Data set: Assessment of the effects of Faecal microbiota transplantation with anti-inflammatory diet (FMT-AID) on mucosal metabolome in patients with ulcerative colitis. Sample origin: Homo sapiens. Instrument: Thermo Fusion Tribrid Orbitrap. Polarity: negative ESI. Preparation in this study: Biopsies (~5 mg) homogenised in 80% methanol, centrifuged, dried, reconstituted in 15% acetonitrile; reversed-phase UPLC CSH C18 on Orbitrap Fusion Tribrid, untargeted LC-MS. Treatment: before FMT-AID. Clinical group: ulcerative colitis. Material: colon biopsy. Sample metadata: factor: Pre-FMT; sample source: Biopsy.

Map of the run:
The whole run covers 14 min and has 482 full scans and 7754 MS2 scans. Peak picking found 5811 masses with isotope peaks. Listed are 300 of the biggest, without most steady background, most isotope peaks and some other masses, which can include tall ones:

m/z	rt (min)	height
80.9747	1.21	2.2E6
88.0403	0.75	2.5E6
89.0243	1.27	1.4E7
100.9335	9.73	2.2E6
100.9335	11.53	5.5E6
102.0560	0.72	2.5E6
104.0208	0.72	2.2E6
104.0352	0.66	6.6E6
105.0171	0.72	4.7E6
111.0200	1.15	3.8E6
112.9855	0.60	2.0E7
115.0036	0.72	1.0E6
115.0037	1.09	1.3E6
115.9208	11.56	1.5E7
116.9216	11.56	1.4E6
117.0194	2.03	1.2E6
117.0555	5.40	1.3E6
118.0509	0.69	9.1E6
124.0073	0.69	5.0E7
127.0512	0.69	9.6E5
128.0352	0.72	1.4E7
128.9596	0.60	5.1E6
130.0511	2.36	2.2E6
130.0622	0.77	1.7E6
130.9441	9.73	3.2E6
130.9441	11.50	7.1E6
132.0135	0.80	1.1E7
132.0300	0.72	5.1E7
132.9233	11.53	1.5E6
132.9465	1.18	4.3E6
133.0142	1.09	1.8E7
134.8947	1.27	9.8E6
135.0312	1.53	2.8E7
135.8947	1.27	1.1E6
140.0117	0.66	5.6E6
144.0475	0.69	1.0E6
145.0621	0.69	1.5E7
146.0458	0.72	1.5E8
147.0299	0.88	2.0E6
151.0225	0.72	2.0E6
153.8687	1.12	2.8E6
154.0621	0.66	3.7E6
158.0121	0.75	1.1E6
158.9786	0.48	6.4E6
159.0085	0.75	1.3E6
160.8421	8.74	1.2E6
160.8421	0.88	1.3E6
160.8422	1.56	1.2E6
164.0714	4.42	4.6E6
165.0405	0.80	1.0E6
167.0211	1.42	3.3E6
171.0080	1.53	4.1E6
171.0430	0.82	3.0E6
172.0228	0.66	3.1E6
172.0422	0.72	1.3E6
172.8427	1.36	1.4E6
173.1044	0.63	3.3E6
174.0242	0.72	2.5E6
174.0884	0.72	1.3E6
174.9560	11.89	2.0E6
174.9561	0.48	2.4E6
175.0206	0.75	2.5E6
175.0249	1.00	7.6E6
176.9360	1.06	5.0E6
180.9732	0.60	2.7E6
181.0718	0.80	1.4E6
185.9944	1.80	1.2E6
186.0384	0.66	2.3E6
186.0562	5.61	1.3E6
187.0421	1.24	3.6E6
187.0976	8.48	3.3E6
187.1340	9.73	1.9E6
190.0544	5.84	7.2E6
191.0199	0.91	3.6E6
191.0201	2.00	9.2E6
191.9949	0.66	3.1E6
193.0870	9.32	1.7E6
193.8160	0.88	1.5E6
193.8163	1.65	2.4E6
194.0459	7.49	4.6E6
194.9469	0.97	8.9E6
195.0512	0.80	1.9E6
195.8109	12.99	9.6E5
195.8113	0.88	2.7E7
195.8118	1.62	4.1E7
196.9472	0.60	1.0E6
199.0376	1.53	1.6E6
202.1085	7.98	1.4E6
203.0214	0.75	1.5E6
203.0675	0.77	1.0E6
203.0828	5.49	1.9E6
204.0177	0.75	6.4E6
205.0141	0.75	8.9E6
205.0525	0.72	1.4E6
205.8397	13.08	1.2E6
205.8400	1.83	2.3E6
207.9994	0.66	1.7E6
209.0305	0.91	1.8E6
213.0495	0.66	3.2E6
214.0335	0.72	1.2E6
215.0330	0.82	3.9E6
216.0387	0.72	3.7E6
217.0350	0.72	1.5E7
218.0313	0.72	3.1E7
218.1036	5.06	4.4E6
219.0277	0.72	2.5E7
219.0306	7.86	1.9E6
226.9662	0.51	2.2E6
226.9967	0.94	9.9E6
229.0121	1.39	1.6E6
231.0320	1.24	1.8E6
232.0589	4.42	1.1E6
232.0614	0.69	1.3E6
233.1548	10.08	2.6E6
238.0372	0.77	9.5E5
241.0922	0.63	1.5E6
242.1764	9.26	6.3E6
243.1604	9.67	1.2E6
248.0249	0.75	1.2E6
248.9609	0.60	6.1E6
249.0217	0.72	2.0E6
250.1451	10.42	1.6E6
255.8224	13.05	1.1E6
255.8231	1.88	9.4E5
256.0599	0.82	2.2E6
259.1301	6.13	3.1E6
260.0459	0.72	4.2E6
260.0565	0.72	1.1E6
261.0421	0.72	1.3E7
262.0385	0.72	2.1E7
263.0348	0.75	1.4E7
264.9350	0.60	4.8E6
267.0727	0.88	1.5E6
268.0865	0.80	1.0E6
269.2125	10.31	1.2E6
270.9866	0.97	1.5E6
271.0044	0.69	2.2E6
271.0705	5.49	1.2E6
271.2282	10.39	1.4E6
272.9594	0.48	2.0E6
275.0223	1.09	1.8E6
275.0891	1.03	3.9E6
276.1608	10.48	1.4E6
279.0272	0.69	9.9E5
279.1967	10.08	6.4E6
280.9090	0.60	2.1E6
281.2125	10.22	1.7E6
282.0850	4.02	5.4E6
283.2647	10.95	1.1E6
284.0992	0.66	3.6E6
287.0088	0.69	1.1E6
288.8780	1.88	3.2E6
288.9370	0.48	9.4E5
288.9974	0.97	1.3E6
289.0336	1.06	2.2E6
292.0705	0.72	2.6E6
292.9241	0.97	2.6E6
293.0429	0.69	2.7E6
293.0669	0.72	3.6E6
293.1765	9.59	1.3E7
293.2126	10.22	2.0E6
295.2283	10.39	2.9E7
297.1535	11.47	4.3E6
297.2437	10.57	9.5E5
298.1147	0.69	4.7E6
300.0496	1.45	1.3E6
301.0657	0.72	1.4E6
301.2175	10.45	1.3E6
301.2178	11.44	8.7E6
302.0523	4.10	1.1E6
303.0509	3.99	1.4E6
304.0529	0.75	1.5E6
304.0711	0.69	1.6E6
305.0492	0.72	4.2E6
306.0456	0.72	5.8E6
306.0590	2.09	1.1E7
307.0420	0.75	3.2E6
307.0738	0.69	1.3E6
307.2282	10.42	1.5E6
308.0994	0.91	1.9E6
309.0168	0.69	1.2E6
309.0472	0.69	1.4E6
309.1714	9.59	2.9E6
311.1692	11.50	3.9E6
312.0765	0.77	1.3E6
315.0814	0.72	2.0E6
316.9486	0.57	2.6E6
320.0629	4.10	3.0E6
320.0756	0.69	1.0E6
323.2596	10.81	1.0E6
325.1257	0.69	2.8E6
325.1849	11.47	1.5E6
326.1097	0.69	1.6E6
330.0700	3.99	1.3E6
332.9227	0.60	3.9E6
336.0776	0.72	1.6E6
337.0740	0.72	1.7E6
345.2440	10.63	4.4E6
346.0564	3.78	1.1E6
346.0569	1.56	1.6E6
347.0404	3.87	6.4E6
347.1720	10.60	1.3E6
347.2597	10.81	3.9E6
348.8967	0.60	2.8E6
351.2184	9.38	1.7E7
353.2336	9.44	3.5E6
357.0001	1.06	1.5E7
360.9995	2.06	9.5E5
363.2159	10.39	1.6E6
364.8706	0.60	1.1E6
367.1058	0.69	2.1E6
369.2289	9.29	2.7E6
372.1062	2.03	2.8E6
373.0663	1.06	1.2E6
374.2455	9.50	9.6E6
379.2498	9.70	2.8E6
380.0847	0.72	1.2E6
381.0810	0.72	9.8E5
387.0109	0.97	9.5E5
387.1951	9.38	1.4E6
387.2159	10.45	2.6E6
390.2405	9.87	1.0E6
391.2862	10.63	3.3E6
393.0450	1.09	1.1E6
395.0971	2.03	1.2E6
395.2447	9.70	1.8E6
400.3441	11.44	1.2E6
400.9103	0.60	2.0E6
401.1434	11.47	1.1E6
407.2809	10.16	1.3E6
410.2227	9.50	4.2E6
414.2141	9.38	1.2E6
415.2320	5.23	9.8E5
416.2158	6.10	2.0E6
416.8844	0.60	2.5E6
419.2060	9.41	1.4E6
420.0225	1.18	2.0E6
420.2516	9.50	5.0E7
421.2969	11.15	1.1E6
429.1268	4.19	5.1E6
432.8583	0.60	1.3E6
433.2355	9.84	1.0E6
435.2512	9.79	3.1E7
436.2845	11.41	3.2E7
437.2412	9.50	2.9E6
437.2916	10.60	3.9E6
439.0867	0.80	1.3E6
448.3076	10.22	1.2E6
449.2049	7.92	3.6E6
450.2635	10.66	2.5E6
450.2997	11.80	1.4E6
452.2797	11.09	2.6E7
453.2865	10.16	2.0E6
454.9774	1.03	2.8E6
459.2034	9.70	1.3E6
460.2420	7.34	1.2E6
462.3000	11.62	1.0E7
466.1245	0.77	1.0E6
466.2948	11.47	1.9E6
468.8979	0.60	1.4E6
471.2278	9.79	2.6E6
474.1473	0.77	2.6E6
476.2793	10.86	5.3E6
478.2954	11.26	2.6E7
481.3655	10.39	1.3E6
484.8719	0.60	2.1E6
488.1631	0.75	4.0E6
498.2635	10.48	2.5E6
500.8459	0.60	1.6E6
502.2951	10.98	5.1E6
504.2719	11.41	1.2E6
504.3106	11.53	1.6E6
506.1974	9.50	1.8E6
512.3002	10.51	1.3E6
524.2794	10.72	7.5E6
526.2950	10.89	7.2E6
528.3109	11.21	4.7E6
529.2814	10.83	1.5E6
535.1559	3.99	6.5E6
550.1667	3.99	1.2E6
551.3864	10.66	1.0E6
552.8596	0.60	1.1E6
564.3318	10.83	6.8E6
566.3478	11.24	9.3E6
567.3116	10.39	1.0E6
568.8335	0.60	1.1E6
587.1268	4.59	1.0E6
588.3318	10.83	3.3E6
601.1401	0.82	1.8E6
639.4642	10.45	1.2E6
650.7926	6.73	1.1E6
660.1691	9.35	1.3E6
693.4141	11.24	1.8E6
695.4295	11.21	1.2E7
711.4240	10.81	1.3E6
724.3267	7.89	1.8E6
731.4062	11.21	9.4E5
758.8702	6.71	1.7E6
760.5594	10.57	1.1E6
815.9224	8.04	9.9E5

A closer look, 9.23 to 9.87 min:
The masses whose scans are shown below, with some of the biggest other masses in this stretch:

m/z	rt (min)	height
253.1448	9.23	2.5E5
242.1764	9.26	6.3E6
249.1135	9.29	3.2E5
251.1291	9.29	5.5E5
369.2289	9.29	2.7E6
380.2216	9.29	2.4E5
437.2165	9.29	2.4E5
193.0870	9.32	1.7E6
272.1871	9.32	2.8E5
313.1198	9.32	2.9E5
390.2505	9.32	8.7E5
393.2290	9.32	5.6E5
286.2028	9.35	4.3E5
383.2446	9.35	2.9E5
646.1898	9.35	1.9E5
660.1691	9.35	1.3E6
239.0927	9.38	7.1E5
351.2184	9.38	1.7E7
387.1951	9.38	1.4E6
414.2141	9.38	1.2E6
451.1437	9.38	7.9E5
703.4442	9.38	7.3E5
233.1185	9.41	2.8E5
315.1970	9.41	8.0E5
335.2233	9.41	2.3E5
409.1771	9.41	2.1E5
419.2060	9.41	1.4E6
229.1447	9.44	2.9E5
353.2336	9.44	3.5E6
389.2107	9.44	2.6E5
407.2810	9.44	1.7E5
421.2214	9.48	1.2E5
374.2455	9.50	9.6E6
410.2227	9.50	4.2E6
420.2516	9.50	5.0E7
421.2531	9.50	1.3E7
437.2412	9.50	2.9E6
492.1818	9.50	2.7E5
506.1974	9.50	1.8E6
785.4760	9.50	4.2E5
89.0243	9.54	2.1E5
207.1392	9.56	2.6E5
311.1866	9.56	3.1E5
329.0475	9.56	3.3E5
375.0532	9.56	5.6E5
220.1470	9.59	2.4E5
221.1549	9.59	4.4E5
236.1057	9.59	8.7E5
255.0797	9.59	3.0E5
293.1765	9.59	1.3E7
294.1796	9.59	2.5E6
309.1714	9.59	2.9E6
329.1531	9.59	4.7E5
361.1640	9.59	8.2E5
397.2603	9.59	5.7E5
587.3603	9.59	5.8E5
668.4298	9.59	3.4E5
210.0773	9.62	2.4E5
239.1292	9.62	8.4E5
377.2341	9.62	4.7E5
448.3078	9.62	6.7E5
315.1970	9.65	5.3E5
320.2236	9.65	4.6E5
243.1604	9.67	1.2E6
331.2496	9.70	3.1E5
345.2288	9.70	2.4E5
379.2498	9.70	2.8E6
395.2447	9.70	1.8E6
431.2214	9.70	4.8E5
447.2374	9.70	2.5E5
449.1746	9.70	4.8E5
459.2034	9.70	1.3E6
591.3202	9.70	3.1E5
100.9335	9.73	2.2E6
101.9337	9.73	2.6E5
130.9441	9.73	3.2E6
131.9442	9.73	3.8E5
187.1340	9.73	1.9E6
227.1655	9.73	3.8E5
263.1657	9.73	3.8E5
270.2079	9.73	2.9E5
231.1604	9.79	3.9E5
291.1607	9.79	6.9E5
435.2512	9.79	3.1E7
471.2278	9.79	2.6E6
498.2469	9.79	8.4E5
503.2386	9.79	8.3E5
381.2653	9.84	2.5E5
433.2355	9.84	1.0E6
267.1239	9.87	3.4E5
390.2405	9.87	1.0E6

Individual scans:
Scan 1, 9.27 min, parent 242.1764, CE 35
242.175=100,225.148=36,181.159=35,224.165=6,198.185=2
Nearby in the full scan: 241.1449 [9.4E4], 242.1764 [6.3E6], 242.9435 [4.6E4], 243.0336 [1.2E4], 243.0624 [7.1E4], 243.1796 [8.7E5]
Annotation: C13H24NO3-; most likely C13H25NO3 as [M-H]-. No structure assigned. Estimated probability 1.00. Class: Fatty Acyls.
Peak formulas, by exact mass: 242.175 C13H24NO3- (precursor) | 225.148 C13H21O3- (loss of NH3) | 224.165 C13H22NO2- (loss of H2O) | 198.185 C12H24NO- (loss of CO2) | 181.159 C12H21O- (loss of CH3NO2)
Possible structures for C13H25NO3 [M-H]- (probability): 13-amino-13-oxotridecanoic acid, NC(=O)CCCCCCCCCCCC(=O)O (in silico), p=0.17 | something else, p=0.83

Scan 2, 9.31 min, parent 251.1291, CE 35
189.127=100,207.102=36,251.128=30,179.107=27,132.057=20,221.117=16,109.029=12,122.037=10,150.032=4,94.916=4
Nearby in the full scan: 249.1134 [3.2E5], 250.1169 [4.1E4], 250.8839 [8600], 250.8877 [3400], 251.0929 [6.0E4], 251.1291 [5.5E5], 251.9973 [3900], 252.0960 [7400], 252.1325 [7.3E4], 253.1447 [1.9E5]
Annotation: C14H19O4-; most likely C14H20O4 as [M-H]-. No structure assigned. Estimated probability 0.97.
Peak formulas, by exact mass: 251.128 C14H19O4- (precursor) | 221.117 C13H17O3- (loss of CH2O) | 207.102 C12H15O3- (loss of C2H4O) | 189.127 C13H17O- (loss of CH2O3) | 179.107 C11H15O2- (loss of C3H4O2) | 132.057 C9H8O-• | 122.037 C7H6O2-• | 109.029 C6H5O2-

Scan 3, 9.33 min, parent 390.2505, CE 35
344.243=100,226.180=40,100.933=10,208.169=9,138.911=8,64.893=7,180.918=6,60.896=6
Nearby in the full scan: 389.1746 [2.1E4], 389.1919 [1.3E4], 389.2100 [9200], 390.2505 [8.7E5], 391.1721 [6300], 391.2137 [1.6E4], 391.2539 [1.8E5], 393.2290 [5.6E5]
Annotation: The ion is C19H36NO7-. Estimated probability 0.97.
Peak formulas, by exact mass: 344.243 C18H34NO5- (loss of CH2O2) | 226.180 C13H24NO2- | 208.169 C13H22NO-

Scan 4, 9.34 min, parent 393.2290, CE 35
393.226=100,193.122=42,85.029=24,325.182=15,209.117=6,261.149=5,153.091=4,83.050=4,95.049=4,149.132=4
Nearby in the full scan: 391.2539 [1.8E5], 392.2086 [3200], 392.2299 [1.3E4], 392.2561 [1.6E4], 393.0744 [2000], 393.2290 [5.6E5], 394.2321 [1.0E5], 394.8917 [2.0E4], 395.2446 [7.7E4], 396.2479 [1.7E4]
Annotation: C22H33O6-; most likely C22H34O6 as [M-H]-. No structure assigned. Estimated probability 0.97. Class: Fatty Acyls.
Peak formulas, by exact mass: 393.226 C22H33O6- (precursor) | 261.149 C16H21O3- | 209.117 C12H17O3- | 193.122 C12H17O2- | 153.091 C9H13O2- | 149.132 C11H17- | 95.049 C6H7O- | 85.029 C4H5O2- | 83.050 C5H7O-
Possible structures for C22H34O6 [M-H]- (probability): CCC(O)C1CC(O)C(C=CC(O)CC=CCC=CCC=CCCC(=O)O)O1, p=0.15 | CCC(O)C=CC1OC(C(O)CC=CCC=CCC=CCCC(=O)O)CC1O, p=0.10 | CCC1OC(C(O)C=CC(O)CC=CCC=CCC=CCCC(=O)O)CC1O, p=0.06 | CCC=CCC(O)C1CC(O)C(C=CC(O)CC=CCC=CCCC(=O)O)O1, p=0.03 | something else, p=0.66

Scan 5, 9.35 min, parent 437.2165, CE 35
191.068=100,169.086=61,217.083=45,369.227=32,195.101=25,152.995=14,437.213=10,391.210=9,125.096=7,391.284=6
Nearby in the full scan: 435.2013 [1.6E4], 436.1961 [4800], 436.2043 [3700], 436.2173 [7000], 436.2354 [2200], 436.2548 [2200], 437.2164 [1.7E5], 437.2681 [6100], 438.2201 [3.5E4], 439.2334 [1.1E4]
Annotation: Tentative composition C21H34NaO8-. Another ion of the same compound would help confirm this. Estimated probability 0.81.
Peak formulas, by exact mass: 437.213 C21H34NaO8- (precursor) | 391.210 C20H32NaO6- (loss of CH2O2) | 369.227 C20H33O6- (loss of CHNaO2) | 217.083 C11H14NaO3- | 195.101 C11H15O3- | 191.068 C9H12NaO3- | 169.086 C9H13O3- | 125.096 C8H13O-

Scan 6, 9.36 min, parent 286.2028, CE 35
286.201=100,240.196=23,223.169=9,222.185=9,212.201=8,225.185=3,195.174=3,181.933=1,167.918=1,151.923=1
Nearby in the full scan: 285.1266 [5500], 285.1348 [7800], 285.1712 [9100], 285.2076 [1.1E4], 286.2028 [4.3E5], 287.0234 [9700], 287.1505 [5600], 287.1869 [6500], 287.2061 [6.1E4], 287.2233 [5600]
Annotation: The ion is C15H28NO4-. Estimated probability 0.98.
Peak formulas, by exact mass: 286.201 C15H28NO4- (precursor) | 240.196 C14H26NO2- (loss of CH2O2) | 225.185 C14H25O2- (loss of CH3NO2) | 223.169 C14H23O2- (loss of CH5NO2) | 222.185 C14H24NO- (loss of CH2O2 + H2O) | 212.201 C13H26NO- (loss of C2H2O3) | 195.174 C13H23O- (loss of C2H5NO3)

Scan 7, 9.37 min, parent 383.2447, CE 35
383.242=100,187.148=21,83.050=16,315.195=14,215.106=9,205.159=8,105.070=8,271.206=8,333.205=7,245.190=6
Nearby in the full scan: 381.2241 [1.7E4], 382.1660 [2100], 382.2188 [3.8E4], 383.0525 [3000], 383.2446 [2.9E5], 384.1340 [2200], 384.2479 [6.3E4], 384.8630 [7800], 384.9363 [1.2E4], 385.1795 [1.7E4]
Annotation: C21H35O6-; most likely C21H36O6 as [M-H]-. No structure assigned. Estimated probability 0.99.
Peak formulas, by exact mass: 383.242 C21H35O6- (precursor) | 333.205 C20H29O4- | 315.195 C20H27O3- | 271.206 C19H27O- | 245.190 C17H25O- | 205.159 C14H21O- | 187.148 C14H19- | 105.070 C8H9- | 83.050 C5H7O-

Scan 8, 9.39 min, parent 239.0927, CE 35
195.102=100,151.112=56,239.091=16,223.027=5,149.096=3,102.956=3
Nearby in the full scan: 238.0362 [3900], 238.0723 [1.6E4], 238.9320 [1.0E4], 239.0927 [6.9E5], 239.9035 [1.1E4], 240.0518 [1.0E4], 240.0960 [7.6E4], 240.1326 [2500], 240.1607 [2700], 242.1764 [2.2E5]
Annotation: Neutral formula C12H16O5 ([M-H]-); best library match CMPF, SMILES CCCc1oc(CCC(=O)O)c(C(=O)O)c1C.
Peak formulas, by exact mass: 239.091 C12H15O5- (precursor) | 195.102 C11H15O3- (loss of CO2) | 151.112 C10H15O- (loss of C2O4) | 149.096 C10H13O- (loss of C2H2O4)

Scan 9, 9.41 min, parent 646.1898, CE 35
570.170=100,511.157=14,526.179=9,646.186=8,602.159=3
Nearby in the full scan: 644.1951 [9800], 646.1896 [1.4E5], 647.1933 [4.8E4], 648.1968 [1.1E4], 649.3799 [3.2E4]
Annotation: Ranked ion formulas (unconfirmed): C29H32N3O14- 0.12.

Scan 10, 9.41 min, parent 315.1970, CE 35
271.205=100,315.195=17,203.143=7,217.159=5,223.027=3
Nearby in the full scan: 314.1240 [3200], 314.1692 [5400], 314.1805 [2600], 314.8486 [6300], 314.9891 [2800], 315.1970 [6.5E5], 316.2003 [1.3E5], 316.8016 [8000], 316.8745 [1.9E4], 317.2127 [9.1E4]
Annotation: The ion is C20H27O3-. Estimated probability 1.00. Class: Fatty Acyls.
Peak formulas, by exact mass: 315.195 C20H27O3- (precursor) | 271.205 C19H27O- (loss of CO2) | 217.159 C15H21O- (loss of C5H6O2) | 203.143 C14H19O-

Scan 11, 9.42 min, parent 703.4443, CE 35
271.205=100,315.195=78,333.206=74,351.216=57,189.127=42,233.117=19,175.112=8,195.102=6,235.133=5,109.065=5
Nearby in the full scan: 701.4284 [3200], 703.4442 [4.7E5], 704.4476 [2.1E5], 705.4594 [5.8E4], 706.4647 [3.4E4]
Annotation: The ion is C40H63O10-. Estimated probability 1.00.
Peak formulas, by exact mass: 351.216 C20H31O5- | 333.206 C20H29O4- | 315.195 C20H27O3- | 271.205 C19H27O- | 235.133 C14H19O3- | 233.117 C14H17O3- | 195.102 C11H15O3- | 189.127 C13H17O- | 175.112 C12H15O- | 109.065 C7H9O-

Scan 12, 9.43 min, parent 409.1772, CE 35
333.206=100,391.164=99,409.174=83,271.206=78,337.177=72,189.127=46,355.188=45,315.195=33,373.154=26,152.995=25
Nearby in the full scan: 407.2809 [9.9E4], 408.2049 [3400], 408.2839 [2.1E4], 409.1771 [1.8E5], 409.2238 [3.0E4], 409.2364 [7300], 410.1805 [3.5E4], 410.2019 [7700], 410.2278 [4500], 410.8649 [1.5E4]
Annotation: The ion is C20H31ClNaO5-. Another ion of the same compound would help confirm this. Estimated probability 0.98.
Peak formulas, by exact mass: 409.174 C20H31ClNaO5- (precursor) | 391.164 C20H29ClNaO4- (loss of H2O) | 333.206 C20H29O4- | 315.195 C20H27O3- | 271.206 C19H27O- | 189.127 C13H17O-

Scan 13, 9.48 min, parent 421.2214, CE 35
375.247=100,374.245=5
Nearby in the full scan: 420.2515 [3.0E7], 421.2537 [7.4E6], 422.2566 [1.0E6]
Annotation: The ion is C21H34NaO7-. Another ion of the same compound would help confirm this. Much of the strong signal is not assigned to this ion. The spectrum may be mixed.

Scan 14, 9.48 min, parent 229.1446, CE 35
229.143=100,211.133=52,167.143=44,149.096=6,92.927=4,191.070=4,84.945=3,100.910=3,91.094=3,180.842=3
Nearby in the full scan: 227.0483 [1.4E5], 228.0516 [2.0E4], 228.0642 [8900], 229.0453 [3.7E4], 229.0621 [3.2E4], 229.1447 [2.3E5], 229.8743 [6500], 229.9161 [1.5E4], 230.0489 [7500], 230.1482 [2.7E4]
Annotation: The ion is C12H21O4-. Estimated probability 1.00.
Peak formulas, by exact mass: 229.143 C12H21O4- (precursor) | 211.133 C12H19O3- (loss of H2O) | 167.143 C11H19O- (loss of CH2O3) | 149.096 C10H13O-

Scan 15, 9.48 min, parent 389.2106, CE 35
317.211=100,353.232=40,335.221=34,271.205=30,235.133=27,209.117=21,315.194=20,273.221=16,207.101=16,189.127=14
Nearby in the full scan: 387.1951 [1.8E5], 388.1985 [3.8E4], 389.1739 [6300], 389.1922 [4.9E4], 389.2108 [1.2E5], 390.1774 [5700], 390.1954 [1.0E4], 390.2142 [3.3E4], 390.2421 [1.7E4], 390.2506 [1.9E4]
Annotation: Tentatively PGD1, CCCCCC(O)C=CC1C(=O)CC(O)C1CCCCCCC(=O)O or a related isomer (C20H34O5, [M+Cl]-). Estimated probability 0.56. Class: Fatty Acyls.
Peak formulas, by exact mass: 353.232 C20H33O5- (loss of HCl) | 335.221 C20H31O4- | 317.211 C20H29O3- | 273.221 C19H29O- | 271.205 C19H27O- | 209.117 C12H17O3- | 207.101 C12H15O3- | 189.127 C13H17O-

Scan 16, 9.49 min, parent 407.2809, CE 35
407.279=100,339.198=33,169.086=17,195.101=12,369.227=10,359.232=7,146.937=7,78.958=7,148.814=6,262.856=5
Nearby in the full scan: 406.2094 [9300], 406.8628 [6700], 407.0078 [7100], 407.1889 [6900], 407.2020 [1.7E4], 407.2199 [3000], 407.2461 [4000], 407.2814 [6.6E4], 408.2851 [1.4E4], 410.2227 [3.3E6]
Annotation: Tentative composition C24H39O5-.

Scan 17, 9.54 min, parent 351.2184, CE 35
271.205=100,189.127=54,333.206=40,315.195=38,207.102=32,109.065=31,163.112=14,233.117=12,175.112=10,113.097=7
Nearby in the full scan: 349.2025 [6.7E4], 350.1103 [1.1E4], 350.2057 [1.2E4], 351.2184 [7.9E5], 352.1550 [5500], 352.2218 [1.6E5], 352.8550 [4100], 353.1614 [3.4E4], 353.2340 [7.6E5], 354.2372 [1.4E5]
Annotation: Neutral formula C20H32O5 ([M-H]-); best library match Prostaglandin E2, SMILES CCCCCC(O)C=CC1C(O)CC(=O)C1CC=CCCCC(=O)O. Alternative with the same formula: prostaglandin h2 (CCCCCC(O)C=CC1C2CC(OO2)C1CC=CCCCC(=O)O).
Peak formulas, by exact mass: 333.206 C20H29O4- (loss of H2O) | 315.195 C20H27O3- (loss of 2 H2O) | 271.205 C19H27O- (loss of CH4O4) | 233.117 C14H17O3- | 207.102 C12H15O3- | 189.127 C13H17O- | 175.112 C12H15O- | 163.112 C11H15O- | 113.097 C7H13O- | 109.065 C7H9O-

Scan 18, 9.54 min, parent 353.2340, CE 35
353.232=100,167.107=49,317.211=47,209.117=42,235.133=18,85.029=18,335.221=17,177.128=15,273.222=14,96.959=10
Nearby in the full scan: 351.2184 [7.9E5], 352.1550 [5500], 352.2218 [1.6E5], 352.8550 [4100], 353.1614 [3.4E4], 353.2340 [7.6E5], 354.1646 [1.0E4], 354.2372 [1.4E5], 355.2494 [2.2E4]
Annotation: Elutes with scan 15, and the two masses fit one molecule, C20H34O5, as [M+Cl]- there and [M-H]- here. That would make the ion C20H33O5-.
Peak formulas, by exact mass: 353.232 C20H33O5- (precursor) | 335.221 C20H31O4- (loss of H2O) | 317.211 C20H29O3- (loss of 2 H2O) | 273.222 C19H29O- (loss of CH4O4) | 235.133 C14H19O3- | 209.117 C12H17O3- | 177.128 C12H17O- | 167.107 C10H15O2- | 85.029 C4H5O2-

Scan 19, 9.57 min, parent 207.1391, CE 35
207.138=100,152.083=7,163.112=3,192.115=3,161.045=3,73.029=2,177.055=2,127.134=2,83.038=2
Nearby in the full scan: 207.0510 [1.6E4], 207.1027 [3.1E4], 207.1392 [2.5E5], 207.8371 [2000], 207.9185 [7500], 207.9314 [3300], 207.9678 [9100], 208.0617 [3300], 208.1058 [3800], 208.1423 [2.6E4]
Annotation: The ion is C13H19O2-. Estimated probability 0.94.
Peak formulas, by exact mass: 207.138 C13H19O2- (precursor) | 192.115 C12H16O2-• | 163.112 C11H15O- (loss of C2H4O) | 152.083 C9H12O2-• | 73.029 C3H5O2-

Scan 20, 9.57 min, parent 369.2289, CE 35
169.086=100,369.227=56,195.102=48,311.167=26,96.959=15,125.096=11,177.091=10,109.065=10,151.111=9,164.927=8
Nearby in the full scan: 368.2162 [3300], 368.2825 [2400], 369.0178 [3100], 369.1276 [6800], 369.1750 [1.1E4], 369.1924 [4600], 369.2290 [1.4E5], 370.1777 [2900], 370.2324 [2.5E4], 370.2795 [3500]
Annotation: C20H34O6, [M-H]-: TXB2 or an isomer (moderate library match). CCCCCC(O)C=CC1OC(O)CC(O)C1CC=CCCCC(=O)O.
Peak formulas, by exact mass: 369.227 C20H33O6- (precursor) | 195.102 C11H15O3- | 177.091 C11H13O2- | 169.086 C9H13O3- | 151.111 C10H15O- | 125.096 C8H13O-

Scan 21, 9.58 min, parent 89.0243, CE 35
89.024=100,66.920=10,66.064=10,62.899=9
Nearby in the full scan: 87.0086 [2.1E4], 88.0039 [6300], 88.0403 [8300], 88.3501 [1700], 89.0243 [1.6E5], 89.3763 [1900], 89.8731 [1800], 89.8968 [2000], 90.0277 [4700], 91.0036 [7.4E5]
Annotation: The ion is C3H5O3-. A better scan would help confirm this.

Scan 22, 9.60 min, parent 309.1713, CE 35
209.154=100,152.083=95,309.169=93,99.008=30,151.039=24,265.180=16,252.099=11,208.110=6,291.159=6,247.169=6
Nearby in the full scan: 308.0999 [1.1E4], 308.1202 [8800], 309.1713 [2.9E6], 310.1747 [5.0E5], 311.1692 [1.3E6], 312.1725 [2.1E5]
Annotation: The ion is C17H25O5-. Estimated probability 1.00.
Peak formulas, by exact mass: 309.169 C17H25O5- (precursor) | 291.159 C17H23O4- (loss of H2O) | 265.180 C16H25O3- (loss of CO2) | 252.099 C13H16O5-• | 247.169 C16H23O2- (loss of CH2O3) | 209.154 C13H21O2- | 152.083 C9H12O2-• | 151.039 C8H7O3- | 99.008 C4H3O3-

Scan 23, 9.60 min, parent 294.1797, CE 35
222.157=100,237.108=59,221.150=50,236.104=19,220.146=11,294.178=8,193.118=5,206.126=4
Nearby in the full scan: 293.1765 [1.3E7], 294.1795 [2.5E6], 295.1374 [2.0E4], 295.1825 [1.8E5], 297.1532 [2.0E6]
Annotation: The ion is C17H25O4-. The selected precursor is its M+1 isotope peak.

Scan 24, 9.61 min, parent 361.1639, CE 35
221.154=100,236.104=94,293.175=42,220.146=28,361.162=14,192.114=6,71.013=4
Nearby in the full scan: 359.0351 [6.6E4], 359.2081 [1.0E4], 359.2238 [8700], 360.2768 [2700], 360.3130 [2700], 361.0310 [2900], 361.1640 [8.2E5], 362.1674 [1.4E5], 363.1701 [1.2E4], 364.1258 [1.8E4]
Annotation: Tentatively CC(C)(C)C1=CC(O)(CCC(=O)O)C=C(C(C)(C)C)C1=O (C17H26O4, [M-H+HCOONa]-). Another ion of the same compound would help confirm this. Estimated probability 0.64.
Peak formulas, by exact mass: 361.162 C18H26NaO6- (precursor) | 293.175 C17H25O4- (loss of CHNaO2) | 236.104 C13H16O4-• | 221.154 C14H21O2- | 220.146 C14H20O2-• | 71.013 C3H3O2-

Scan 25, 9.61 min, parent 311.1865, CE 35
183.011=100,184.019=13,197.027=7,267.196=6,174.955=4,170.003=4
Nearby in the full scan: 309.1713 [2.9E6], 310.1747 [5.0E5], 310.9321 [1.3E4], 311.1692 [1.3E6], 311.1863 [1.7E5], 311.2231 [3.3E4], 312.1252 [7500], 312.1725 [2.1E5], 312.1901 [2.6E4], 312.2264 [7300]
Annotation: The ion is C17H27O5-. Another ion of the same compound would help confirm this. The spectrum may be mixed.

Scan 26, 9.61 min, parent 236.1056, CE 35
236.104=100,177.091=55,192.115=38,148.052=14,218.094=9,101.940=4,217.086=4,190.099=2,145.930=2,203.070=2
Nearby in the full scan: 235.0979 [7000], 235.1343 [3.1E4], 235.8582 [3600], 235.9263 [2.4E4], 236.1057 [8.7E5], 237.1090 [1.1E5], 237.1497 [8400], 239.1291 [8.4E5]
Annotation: Ranked ion formulas (unconfirmed): C10H19ClNO3- 0.14. Precursor loses H2O to 218.094, CO2 to 192.115.

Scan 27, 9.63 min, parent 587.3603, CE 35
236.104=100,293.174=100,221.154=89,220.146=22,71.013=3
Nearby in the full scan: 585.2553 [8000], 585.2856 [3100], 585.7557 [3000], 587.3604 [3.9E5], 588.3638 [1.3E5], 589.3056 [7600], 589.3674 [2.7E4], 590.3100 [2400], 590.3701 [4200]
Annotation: Appears at about the same time as scan 24, and together they fit one molecule, C17H26O4, as [M-H+HCOONa]- there and [2M-H]- here. That would make the ion C34H51O8-.
Peak formulas, by exact mass: 293.174 C17H25O4- | 236.104 C13H16O4-• | 221.154 C14H21O2- | 220.146 C14H20O2-•

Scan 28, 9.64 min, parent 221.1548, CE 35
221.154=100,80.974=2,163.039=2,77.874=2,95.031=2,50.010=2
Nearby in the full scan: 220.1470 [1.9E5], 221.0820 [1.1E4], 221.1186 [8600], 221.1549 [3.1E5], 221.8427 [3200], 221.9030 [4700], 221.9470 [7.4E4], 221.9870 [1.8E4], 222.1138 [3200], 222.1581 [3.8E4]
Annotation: Tentative composition C14H21O2-. May be an in-source fragment.

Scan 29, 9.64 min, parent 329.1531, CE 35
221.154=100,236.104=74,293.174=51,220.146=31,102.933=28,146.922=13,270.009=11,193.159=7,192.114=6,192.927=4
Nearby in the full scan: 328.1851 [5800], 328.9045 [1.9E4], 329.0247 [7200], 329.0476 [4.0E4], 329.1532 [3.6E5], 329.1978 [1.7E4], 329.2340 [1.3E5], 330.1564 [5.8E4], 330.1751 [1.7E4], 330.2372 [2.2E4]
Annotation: Comes out with scan 24, and together they fit one molecule, C17H26O4, as [M-H+HCOONa]- there and [M+Cl]- here. That would make the ion C17H26ClO4-.
Peak formulas, by exact mass: 293.174 C17H25O4- (loss of HCl) | 221.154 C14H21O2- | 220.146 C14H20O2-• | 193.159 C13H21O-

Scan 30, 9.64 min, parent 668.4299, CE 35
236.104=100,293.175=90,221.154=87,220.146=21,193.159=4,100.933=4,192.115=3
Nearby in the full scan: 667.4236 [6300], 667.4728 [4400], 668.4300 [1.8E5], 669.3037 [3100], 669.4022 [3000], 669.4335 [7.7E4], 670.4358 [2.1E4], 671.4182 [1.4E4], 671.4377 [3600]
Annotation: Ranked ion formulas (unconfirmed): C38H58N3O7- 0.29.

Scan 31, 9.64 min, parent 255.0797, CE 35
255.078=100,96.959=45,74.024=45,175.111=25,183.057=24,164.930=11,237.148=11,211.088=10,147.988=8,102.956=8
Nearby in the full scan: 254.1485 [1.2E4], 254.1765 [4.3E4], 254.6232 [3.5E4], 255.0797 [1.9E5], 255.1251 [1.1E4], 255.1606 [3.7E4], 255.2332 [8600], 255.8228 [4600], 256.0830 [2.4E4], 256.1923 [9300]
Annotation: Precursor loses CO2 to 211.088.

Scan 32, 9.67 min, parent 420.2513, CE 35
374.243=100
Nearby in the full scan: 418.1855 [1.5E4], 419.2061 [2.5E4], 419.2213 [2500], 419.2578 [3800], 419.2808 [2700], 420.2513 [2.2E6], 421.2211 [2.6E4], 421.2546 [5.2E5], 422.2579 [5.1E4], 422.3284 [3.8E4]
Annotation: The ion is C22H34N3O5-. A better scan would help confirm this. Estimated probability 0.96.
Peak formulas, by exact mass: 374.243 C21H32N3O3- (loss of CH2O2)

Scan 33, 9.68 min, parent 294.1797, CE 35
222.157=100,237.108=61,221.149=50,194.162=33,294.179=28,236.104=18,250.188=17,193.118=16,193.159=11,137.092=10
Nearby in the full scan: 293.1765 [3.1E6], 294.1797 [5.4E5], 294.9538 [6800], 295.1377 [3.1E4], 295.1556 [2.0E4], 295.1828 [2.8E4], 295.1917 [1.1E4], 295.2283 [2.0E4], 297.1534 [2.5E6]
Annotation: The ion is C17H25O4-. The selected precursor is its M+1 isotope peak.

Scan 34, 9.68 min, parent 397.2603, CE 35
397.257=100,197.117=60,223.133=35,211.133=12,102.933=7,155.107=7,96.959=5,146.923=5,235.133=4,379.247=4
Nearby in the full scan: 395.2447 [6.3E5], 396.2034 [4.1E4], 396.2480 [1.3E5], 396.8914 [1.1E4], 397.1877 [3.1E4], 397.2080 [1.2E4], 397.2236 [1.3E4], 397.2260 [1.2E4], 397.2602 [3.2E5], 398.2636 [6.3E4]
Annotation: C22H37O6-; most likely C22H38O6 as [M-H]-. No structure assigned. Estimated probability 0.84. Class: Fatty Acyls.
Peak formulas, by exact mass: 397.257 C22H37O6- (precursor) | 379.247 C22H35O5- (loss of H2O) | 235.133 C14H19O3- | 223.133 C13H19O3- | 211.133 C12H19O3- | 197.117 C11H17O3- | 155.107 C9H15O2-
Possible structures for C22H38O6 [M-H]- (probability): CCCCCC(O)C=CC1OC(O)CC(O)C1CC=CCCCCCC(=O)O, p=0.17 | CCCCCC(O)C=CC1OC(C(O)CC=CCCCCCC(=O)O)CC1O, p=0.10 | CCCCCC1OC(C(O)C=CC(O)CC=CCCCCCC(=O)O)CC1O (in silico), p=0.03 | something else, p=0.70

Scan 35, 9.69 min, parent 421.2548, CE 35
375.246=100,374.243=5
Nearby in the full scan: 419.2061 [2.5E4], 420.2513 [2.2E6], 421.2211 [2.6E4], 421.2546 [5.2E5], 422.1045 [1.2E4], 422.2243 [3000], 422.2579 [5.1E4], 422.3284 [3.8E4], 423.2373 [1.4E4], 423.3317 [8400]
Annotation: The ion is C22H34N3O5-. The selected precursor is its M+1 isotope peak.

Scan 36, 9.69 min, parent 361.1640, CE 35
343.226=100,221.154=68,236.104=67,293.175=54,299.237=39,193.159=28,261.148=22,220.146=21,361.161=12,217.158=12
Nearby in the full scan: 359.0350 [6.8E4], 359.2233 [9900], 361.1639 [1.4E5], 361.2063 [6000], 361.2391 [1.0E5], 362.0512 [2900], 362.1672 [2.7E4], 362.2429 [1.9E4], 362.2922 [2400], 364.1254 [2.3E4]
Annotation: The ion is C18H26NaO6-. Another ion of the same compound would help confirm this. Estimated probability 0.98.
Peak formulas, by exact mass: 361.161 C18H26NaO6- (precursor) | 293.175 C17H25O4- (loss of CHNaO2) | 261.148 C16H21O3- | 236.104 C13H16O4-• | 221.154 C14H21O2- | 220.146 C14H20O2-• | 217.158 C15H21O- | 193.159 C13H21O-

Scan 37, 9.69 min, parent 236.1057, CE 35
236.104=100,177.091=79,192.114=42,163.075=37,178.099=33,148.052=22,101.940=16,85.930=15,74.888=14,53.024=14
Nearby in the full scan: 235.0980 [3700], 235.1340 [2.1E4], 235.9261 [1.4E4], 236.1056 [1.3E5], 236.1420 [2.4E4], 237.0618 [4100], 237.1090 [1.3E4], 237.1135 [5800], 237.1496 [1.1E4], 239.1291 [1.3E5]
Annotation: Ranked ion formulas (unconfirmed): C9H19NO4P- 0.15. Precursor loses CO2 to 192.114.

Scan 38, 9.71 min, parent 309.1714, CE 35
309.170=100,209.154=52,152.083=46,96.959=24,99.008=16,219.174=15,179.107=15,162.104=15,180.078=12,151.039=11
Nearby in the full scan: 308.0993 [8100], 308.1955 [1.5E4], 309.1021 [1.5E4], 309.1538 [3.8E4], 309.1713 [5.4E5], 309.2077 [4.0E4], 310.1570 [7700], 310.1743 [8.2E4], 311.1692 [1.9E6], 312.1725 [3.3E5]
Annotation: Tentative composition C17H25O5-. Estimated probability 0.83.
Peak formulas, by exact mass: 309.170 C17H25O5- (precursor) | 219.174 C15H23O- (loss of C2H2O4) | 209.154 C13H21O2- | 180.078 C10H12O3-• | 179.107 C11H15O2- | 162.104 C11H14O-• | 152.083 C9H12O2-• | 151.039 C8H7O3- | 99.008 C4H3O3-

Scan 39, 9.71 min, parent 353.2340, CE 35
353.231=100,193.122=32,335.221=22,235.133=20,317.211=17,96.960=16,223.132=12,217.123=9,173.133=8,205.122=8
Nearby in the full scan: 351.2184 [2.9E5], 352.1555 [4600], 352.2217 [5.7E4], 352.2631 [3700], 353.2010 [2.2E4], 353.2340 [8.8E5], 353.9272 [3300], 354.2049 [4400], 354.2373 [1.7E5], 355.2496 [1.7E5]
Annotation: This mass peaks at the same time as that of scan 15, and the two masses fit one molecule, C20H34O5, as [M+Cl]- there and [M-H]- here. Probably FA 20:3;O3, C20H34O5, as [M-H]-. Estimated probability 0.73.
Peak formulas, by exact mass: 353.231 C20H33O5- (precursor) | 335.221 C20H31O4- (loss of H2O) | 317.211 C20H29O3- (loss of 2 H2O) | 235.133 C14H19O3- | 223.132 C13H19O3- | 205.122 C13H17O2- | 193.122 C12H17O2- | 173.133 C13H17-

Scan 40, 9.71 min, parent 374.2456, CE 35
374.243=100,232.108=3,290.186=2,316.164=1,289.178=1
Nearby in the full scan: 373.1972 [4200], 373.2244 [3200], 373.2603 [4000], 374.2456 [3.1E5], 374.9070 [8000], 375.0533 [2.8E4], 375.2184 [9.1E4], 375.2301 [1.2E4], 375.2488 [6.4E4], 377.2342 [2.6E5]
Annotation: Appears at about the same time as scan 32, and together they fit one molecule, C21H33N3O3, as [M+HCOO]- there and [M-H]- here. Tentatively CC(C)(C)C(=O)Nc1cc(NC(=O)C(C)(C)C)cc(NC(=O)C(C)(C)C)c1 (C21H33N3O3, [M-H]-). Estimated probability 0.65. Class: Benzene and substituted derivatives.
Peak formulas, by exact mass: 374.243 C21H32N3O3- (precursor) | 316.164 C17H22N3O3- (loss of C4H10) | 290.186 C16H24N3O2- (loss of C5H8O) | 232.108 C12H14N3O2-
Possible structures for C21H33N3O3 [M-H]- (probability): CC(C)(C)C(=O)Nc1cc(NC(=O)C(C)(C)C)cc(NC(=O)C(C)(C)C)c1, p=0.65 | CC(C)(C)C(=O)Nc1ccc(NC(=O)C(C)(C)C)c(NC(=O)C(C)(C)C)c1, p=0.03 | something else, p=0.32

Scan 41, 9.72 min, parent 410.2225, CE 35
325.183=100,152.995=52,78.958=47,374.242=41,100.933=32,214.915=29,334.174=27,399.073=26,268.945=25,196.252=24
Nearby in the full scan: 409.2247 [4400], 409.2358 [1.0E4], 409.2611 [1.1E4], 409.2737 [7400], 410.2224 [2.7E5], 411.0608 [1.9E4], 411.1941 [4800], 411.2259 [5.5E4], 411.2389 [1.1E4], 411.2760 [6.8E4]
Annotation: Appears at about the same time as scan 40, and together they fit one molecule, C21H33N3O3, as [M-H]- there and [M+Cl]- here. That would make the ion C21H33ClN3O3-.

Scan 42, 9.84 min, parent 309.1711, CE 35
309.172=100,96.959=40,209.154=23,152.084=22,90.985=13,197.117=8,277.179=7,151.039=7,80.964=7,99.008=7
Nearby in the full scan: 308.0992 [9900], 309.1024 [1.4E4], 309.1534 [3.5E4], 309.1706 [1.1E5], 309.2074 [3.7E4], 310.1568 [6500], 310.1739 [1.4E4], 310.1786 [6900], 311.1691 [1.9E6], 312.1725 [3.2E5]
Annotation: No annotation.

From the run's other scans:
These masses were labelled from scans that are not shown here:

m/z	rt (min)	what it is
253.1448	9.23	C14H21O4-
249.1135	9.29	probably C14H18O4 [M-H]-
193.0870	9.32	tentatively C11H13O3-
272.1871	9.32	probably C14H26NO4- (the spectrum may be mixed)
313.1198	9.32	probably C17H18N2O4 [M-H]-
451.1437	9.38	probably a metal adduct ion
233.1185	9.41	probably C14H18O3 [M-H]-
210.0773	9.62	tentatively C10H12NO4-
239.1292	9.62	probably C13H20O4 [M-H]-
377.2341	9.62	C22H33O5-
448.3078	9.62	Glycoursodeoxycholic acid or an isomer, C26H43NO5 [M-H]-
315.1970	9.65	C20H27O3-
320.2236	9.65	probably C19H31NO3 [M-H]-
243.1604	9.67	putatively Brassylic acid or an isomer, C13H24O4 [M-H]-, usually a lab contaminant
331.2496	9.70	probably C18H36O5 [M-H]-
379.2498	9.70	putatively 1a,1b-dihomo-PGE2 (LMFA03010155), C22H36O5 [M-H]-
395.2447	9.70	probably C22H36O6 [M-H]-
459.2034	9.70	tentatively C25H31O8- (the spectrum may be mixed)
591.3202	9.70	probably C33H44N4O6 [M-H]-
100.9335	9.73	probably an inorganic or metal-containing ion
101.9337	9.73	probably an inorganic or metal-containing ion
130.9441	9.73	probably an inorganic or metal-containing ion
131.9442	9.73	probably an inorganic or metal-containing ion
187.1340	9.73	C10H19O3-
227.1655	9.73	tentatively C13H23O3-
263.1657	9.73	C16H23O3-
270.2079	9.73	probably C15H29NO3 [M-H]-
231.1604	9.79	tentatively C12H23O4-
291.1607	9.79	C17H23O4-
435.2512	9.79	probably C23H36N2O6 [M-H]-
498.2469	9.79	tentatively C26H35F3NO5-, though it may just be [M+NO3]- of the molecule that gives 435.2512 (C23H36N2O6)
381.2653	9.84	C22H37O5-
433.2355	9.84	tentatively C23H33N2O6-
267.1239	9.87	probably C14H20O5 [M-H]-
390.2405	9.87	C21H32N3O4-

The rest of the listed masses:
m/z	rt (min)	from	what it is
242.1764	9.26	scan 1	probably C13H25NO3 [M-H]-
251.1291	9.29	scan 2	probably C14H20O4 [M-H]-
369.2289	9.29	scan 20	tentatively TXB2 or an isomer, C20H34O6 [M-H]-
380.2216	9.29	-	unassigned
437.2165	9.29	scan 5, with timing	probably [M-H+HCOONa]- of the molecule that gives 369.2289 (tentatively TXB2 or an isomer)
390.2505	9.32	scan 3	C19H36NO7-
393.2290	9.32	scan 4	probably C22H34O6 [M-H]-
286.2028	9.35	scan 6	C15H28NO4-
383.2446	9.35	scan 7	probably C21H36O6 [M-H]-
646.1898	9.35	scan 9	unassigned
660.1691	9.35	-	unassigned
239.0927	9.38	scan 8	putatively CMPF, C12H16O5 [M-H]-
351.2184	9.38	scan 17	putatively Prostaglandin E2 or an isomer, C20H32O5 [M-H]-
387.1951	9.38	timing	probably [M+Cl]- of the molecule that gives 351.2184 (putatively Prostaglandin E2 or an isomer)
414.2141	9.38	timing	probably [M+NO3]- of the molecule that gives 351.2184 (putatively Prostaglandin E2 or an isomer)
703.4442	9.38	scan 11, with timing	probably [2M-H]- of the molecule that gives 351.2184 (putatively Prostaglandin E2 or an isomer)
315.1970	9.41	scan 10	C20H27O3-
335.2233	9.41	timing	probably [M-H-H2O]- of the molecule that gives 353.2336 (likely FA 20:3;O3)
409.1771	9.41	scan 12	probably C20H31ClNaO5-
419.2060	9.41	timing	probably [M-H+HCOONa]- of the molecule that gives 351.2184 (putatively Prostaglandin E2 or an isomer)
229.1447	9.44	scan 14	C12H21O4-
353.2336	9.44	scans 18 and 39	likely FA 20:3;O3, C20H34O5 [M-H]-
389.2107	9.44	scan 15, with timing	tentatively PGD1 or an isomer, C20H34O5 [M+Cl]-, though it may just be [M+Cl]- of the molecule that gives 353.2336 (likely FA 20:3;O3)
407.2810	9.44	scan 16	tentatively C24H39O5-
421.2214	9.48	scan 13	probably C21H34NaO7- (the spectrum may be mixed)
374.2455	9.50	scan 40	tentatively CC(C)(C)C(=O)Nc1cc(NC(=O)C(C)(C)C)cc(NC(=O)C(C)(C)C)c1, C21H33N3O3 [M-H]-, usually a lab contaminant
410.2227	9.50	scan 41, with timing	probably [M+Cl]- of the molecule that gives 374.2455 (C21H33N3O3), usually a lab contaminant
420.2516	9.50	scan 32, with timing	probably [M+HCOO]- of the molecule that gives 374.2455 (C21H33N3O3), usually a lab contaminant
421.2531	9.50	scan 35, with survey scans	probably an isotope peak of 420.2516
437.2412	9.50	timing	probably [M+NO3]- of the molecule that gives 374.2455 (C21H33N3O3), usually a lab contaminant
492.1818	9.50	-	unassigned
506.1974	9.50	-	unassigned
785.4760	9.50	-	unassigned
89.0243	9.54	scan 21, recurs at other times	probably C3H5O3- (perhaps background, or a peak's tail)
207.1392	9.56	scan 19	C13H19O2-
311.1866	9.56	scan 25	probably C17H27O5- (the spectrum may be mixed)
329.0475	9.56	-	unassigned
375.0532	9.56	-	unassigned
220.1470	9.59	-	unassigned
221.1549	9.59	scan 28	tentatively C14H21O2-
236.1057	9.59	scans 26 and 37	unassigned
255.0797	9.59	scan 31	unassigned
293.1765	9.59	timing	probably [M-H]- of the molecule that gives 361.1640 (tentatively CC(C)(C)C1=CC(O)(CCC(=O)O)C=C(C(C)(C)C)C1=O), usually a lab contaminant
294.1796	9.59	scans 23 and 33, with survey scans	probably an isotope peak of 293.1765
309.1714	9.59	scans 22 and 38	C17H25O5-
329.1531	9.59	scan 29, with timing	probably [M+Cl]- of the molecule that gives 361.1640 (tentatively CC(C)(C)C1=CC(O)(CCC(=O)O)C=C(C(C)(C)C)C1=O), usually a lab contaminant
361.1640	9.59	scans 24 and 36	tentatively CC(C)(C)C1=CC(O)(CCC(=O)O)C=C(C(C)(C)C)C1=O, C17H26O4 [M-H+HCOONa]-, usually a lab contaminant
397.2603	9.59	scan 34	probably C22H38O6 [M-H]-
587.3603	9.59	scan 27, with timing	probably [2M-H]- of the molecule that gives 361.1640 (tentatively CC(C)(C)C1=CC(O)(CCC(=O)O)C=C(C(C)(C)C)C1=O), usually a lab contaminant
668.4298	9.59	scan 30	unassigned
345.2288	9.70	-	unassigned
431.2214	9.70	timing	probably [M+Cl]- of the molecule that gives 395.2447 (C22H36O6)
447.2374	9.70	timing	probably [M-H+HCOONa]- of the molecule that gives 379.2498 (putatively 1a,1b-dihomo-PGE2 (LMFA03010155))
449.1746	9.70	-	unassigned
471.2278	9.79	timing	probably [M+Cl]- of the molecule that gives 435.2512 (C23H36N2O6)
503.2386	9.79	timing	probably [M-H+HCOONa]- of the molecule that gives 435.2512 (C23H36N2O6)

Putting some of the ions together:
- At 9.29 min, 2 masses probably come from one molecule, tentatively TXB2 or an isomer (C20H34O6): 369.2289 [M-H]- and 437.2165 [M-H+HCOONa]-.
- At 9.38 min, 5 masses probably come from one molecule, putatively Prostaglandin E2 or an isomer (C20H32O5): 351.2184 [M-H]-, 387.1951 [M+Cl]-, 414.2141 [M+NO3]-, 419.2060 [M-H+HCOONa]- and 703.4442 [2M-H]-.
- At 9.44 min, 2 masses probably come from one molecule, likely FA 20:3;O3 (C20H34O5): 353.2336 [M-H]- and 335.2233 [M-H-H2O]-.
- At 9.50 min, 4 masses probably come from one molecule, tentatively CC(C)(C)C(=O)Nc1cc(NC(=O)C(C)(C)C)cc(NC(=O)C(C)(C)C)c1 (C21H33N3O3), usually a lab contaminant: 374.2455 [M-H]-, 420.2516 [M+HCOO]-, 410.2227 [M+Cl]- and 437.2412 [M+NO3]-.
- At 9.59 min, 4 masses probably come from one molecule, tentatively CC(C)(C)C1=CC(O)(CCC(=O)O)C=C(C(C)(C)C)C1=O (C17H26O4), usually a lab contaminant: 361.1640 [M-H+HCOONa]-, 293.1765 [M-H]-, 329.1531 [M+Cl]- and 587.3603 [2M-H]-.
- At 9.70 min, 2 masses probably come from one molecule, putatively 1a,1b-dihomo-PGE2 (LMFA03010155) (C22H36O5): 379.2498 [M-H]- and 447.2374 [M-H+HCOONa]-.
- At 9.70 min, 2 masses probably come from one molecule, C22H36O6: 395.2447 [M-H]- and 431.2214 [M+Cl]-.
- At 9.79 min, 3 masses probably come from one molecule, C23H36N2O6: 435.2512 [M-H]-, 471.2278 [M+Cl]- and 503.2386 [M-H+HCOONa]-.